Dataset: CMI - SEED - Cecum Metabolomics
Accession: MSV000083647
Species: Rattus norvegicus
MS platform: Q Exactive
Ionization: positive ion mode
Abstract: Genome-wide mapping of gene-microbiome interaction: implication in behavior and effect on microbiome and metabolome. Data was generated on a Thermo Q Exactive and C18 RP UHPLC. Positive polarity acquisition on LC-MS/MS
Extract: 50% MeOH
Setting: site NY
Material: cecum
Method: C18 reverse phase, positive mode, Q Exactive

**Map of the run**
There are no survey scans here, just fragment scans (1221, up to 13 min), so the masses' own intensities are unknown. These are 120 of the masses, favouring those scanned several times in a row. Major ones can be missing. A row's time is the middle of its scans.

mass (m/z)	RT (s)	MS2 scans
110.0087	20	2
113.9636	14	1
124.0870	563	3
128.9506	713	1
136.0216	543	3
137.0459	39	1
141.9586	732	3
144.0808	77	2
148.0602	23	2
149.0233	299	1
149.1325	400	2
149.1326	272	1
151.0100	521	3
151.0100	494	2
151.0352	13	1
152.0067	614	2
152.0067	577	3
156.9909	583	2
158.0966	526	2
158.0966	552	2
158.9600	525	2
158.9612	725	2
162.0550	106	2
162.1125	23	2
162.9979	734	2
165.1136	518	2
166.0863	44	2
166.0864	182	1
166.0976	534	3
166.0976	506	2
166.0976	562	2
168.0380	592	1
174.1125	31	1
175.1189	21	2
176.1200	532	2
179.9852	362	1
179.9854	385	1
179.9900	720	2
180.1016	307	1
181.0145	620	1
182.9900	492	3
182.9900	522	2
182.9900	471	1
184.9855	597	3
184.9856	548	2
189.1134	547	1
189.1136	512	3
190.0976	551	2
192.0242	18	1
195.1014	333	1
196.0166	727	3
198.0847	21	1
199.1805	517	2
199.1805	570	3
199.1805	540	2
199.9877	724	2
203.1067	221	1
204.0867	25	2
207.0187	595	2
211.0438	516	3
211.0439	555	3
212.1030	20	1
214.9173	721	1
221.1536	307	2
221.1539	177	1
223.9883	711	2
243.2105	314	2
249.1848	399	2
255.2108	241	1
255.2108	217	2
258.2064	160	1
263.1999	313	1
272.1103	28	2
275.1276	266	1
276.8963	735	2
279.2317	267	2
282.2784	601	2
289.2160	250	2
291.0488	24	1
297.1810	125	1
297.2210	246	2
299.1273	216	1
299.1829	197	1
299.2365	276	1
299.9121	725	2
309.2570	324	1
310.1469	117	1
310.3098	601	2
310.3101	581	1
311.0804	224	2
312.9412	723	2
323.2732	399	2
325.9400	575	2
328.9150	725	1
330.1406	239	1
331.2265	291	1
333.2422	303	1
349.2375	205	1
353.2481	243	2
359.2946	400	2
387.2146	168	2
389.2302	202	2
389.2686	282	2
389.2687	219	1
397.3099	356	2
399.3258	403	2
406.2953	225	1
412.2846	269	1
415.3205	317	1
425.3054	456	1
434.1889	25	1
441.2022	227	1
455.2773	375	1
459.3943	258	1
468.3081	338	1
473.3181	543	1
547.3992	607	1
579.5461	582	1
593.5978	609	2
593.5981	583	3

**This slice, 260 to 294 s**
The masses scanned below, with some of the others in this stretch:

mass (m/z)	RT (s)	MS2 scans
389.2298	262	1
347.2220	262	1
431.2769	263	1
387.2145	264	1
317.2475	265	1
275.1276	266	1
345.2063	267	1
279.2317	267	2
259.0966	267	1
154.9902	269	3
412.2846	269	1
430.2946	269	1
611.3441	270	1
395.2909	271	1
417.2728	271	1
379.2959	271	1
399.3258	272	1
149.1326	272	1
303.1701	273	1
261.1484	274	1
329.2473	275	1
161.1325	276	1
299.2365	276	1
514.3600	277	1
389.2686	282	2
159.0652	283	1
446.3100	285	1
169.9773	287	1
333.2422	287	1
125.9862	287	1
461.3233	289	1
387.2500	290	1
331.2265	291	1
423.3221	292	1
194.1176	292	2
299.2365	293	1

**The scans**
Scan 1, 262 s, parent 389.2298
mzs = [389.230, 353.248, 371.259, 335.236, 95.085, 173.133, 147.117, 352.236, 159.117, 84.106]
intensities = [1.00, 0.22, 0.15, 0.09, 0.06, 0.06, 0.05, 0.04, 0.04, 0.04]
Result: Best ion formula, uncertain: C21H34NaO5+. A better scan would help confirm this.

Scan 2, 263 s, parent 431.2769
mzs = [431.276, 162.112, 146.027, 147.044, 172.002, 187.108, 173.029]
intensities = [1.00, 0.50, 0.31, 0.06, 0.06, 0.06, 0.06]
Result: Best ion formula, uncertain: C24H40NaO5+. A better scan would help confirm this.

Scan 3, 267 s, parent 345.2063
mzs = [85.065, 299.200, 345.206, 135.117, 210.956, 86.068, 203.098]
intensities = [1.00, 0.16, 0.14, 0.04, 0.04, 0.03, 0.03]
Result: [M+H]+ of C21H28O4; best candidate, uncertain: CC(=O)C1CCC2C3CCC4=CC(O)=C(O)C(=O)C4(C)C3CCC12C. Estimated probability 0.53.
Possible structures for C21H28O4 [M+H]+ (probability): CC(=O)C1CCC2C3CCC4=CC(O)=C(O)C(=O)C4(C)C3CCC12C, p=0.53 | CC(=O)C1CCC2C3CCC4C(=O)C(=O)CC(=O)C4(C)C3CCC12C, p=0.05 | something else, p=0.42
Peak assignments: 85.065 = C5H9O+ | 299.200 = C20H27O2+ | 345.206 = C21H29O4+ (precursor)

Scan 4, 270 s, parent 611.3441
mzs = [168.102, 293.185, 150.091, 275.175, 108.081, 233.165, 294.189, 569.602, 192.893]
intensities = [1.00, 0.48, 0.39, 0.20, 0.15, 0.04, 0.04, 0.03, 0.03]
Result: Likely formula C33H46N4O7 ([M+H]+, ion C33H47N4O7+). Estimated probability 0.79. Class: Tetrapyrroles and derivatives. A better scan would help confirm this.
Peak assignments: 108.081 = C7H10N+ | 150.091 = C9H12NO+ | 168.102 = C9H14NO2+ | 233.165 = C14H21N2O+ | 275.175 = C16H23N2O2+ | 293.185 = C16H25N2O3+

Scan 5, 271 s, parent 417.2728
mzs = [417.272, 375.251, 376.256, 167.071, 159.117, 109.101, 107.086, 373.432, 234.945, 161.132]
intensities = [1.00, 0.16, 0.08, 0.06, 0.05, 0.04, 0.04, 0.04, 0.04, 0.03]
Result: Likely formula C22H38N2O4 ([M+Na]+, ion C22H38N2NaO4+). Another ion of the same compound would help confirm this. Estimated probability 0.78.
Peak assignments: 107.086 = C8H11+ | 109.101 = C8H13+ | 159.117 = C12H15+ | 161.132 = C12H17+ | 375.251 = C21H36NaO4+ | 417.272 = C22H38N2NaO4+ (precursor)

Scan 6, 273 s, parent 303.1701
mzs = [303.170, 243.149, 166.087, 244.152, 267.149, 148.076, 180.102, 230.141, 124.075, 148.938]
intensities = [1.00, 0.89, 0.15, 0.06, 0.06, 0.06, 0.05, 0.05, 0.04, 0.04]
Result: [M+H]+ of C17H22N2O3; a weak lead is CCC1=C(C)C(=O)NC1=Cc1[nH]c(C)c(CCC(=O)O)c1C or something close to it. Estimated probability 0.51. Class: Tetrapyrroles and derivatives.
Possible structures for C17H22N2O3 [M+H]+ (probability): CCC1=C(C)C(=O)NC1=Cc1[nH]c(C)c(CCC(=O)O)c1C, p=0.29 | CCC1=C(CC)C(=Cc2[nH]cc(CCC(=O)O)c2C)NC1=O, p=0.05 | CCC1=C(C)C(=O)NC1=Cc1cc(C)c(CCCC(=O)O)[nH]1, p=0.04 | something else, p=0.62
Peak assignments: 124.075 = C7H10NO+ | 148.076 = C9H10NO+ | 166.087 = C9H12NO2+ | 180.102 = C10H14NO2+ | 243.149 = C15H19N2O+ | 267.149 = C17H19N2O+ | 303.170 = C17H23N2O3+ (precursor)

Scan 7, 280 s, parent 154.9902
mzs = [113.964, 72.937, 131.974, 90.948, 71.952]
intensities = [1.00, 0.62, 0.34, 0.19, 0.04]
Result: Reads as inorganic or metal-containing ion. Estimated probability 0.80.

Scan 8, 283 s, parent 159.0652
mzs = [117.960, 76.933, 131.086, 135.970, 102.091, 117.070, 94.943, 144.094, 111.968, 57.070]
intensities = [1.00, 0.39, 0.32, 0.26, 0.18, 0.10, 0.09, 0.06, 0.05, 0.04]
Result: Reads as inorganic or metal-containing ion. A better scan would help confirm this. Estimated probability 0.78.

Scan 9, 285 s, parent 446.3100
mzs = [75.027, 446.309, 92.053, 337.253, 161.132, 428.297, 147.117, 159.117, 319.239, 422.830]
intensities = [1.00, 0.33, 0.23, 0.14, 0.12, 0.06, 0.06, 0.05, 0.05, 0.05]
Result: Best ion formula, uncertain: C27H44NO2S+. Estimated probability 0.51.
Possible structures for C27H45NO3S [M+H-H2O]+ (probability): CSCCNC(=O)CCC(C)C1CCC2C3C(=O)CC4CC(O)CCC4(C)C3CCC12C (in silico), p=0.14 | something else, p=0.86
Peak assignments: 75.027 = C3H7S+ | 92.053 = C3H10NS+ | 147.117 = C11H15+ | 159.117 = C12H15+ | 161.132 = C12H17+ | 337.253 = C24H33O+ | 428.297 = C27H42NOS+ | 446.309 = C27H44NO2S+ (precursor)

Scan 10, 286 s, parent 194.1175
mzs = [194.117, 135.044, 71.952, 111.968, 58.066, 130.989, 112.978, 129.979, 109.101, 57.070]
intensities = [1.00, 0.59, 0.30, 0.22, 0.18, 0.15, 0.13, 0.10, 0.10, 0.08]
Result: Likely formula C11H16NO2 ([M]+, ion C11H16NO2+). Estimated probability 0.79.
Possible structures for C11H16NO2 [M]+ (probability): (4-carboxyphenyl)methyl-trimethylazanium, C[N+](C)(C)Cc1ccc(C(=O)O)cc1, p=0.48 | (3-carboxyphenyl)methyl-trimethylazanium, C[N+](C)(C)Cc1cccc(C(=O)O)c1, p=0.03 | something else, p=0.49
Peak assignments: 57.070 = C4H9+ | 58.066 = C3H8N+ | 109.101 = C8H13+ | 135.044 = C8H7O2+ | 194.117 = C11H16NO2+ (precursor)

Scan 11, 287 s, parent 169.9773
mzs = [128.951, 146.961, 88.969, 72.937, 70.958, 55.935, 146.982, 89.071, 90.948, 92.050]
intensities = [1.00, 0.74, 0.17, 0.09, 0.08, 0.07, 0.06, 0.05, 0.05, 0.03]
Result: Reads as inorganic or metal-containing ion. Estimated probability 0.80.

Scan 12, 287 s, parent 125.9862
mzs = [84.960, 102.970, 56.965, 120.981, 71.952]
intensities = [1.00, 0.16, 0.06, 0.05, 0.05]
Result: Reads as calcium adduct ion (CaC3H4NO2+). Estimated probability 0.65.

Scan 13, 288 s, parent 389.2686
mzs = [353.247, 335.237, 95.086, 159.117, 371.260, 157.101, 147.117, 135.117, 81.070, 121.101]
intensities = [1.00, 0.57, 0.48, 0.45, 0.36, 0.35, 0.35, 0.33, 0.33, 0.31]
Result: Ion formula C24H37O4+; adduct and structure open. Estimated probability 1.00. Class: Steroids and steroid derivatives.
Peak assignments: 81.070 = C6H9+ | 95.086 = C7H11+ | 121.101 = C9H13+ | 135.117 = C10H15+ | 147.117 = C11H15+ | 157.101 = C12H13+ | 159.117 = C12H15+ | 335.237 = C24H31O+ | 353.247 = C24H33O2+

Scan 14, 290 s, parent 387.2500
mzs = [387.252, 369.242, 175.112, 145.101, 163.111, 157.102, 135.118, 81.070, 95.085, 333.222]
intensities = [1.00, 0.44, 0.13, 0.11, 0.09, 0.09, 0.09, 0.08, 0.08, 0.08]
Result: Likely formula C22H36O4 ([M+Na]+, ion C22H36NaO4+).

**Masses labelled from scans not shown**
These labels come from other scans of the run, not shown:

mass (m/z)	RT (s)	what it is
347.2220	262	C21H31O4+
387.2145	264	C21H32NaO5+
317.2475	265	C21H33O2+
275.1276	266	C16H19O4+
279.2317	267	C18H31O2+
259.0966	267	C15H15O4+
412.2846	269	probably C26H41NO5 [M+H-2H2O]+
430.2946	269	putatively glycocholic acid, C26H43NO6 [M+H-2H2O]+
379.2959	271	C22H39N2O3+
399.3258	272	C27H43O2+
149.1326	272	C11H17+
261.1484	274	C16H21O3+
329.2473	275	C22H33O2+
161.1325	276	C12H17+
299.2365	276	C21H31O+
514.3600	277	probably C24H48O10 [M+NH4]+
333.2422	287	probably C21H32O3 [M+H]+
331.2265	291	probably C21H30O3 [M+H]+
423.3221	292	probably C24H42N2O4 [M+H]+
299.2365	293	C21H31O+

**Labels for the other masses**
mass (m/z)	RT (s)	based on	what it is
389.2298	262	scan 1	tentatively C21H34NaO5+
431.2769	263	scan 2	tentatively C24H40NaO5+
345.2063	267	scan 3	tentatively CC(=O)C1CCC2C3CCC4=CC(O)=C(O)C(=O)C4(C)C3CCC12C, C21H28O4 [M+H]+
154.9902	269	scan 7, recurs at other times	probably an inorganic or metal-containing ion (perhaps background, or a peak's tail)
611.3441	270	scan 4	probably C33H46N4O7 [M+H]+
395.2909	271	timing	probably [M+H]+ of the molecule that gives 417.2728 (C22H38N2O4)
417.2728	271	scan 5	probably C22H38N2O4 [M+Na]+
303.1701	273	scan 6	tentatively CCC1=C(C)C(=O)NC1=Cc1[nH]c(C)c(CCC(=O)O)c1C or an isomer, C17H22N2O3 [M+H]+
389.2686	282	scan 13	C24H37O4+
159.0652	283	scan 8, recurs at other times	probably an inorganic or metal-containing ion (perhaps background, or a peak's tail)
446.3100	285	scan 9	tentatively C27H44NO2S+
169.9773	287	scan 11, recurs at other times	probably an inorganic or metal-containing ion (perhaps background, or a peak's tail)
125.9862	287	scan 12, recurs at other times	probably a calcium adduct ion (perhaps background, or a peak's tail)
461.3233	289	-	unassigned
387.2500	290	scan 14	probably C22H36O4 [M+Na]+
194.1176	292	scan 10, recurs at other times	probably C11H16NO2 [M]+ (perhaps background, or a peak's tail)

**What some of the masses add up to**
- At 271 s, 2 masses probably come from one molecule, C22H38N2O4: 417.2728 [M+Na]+ and 395.2909 [M+H]+.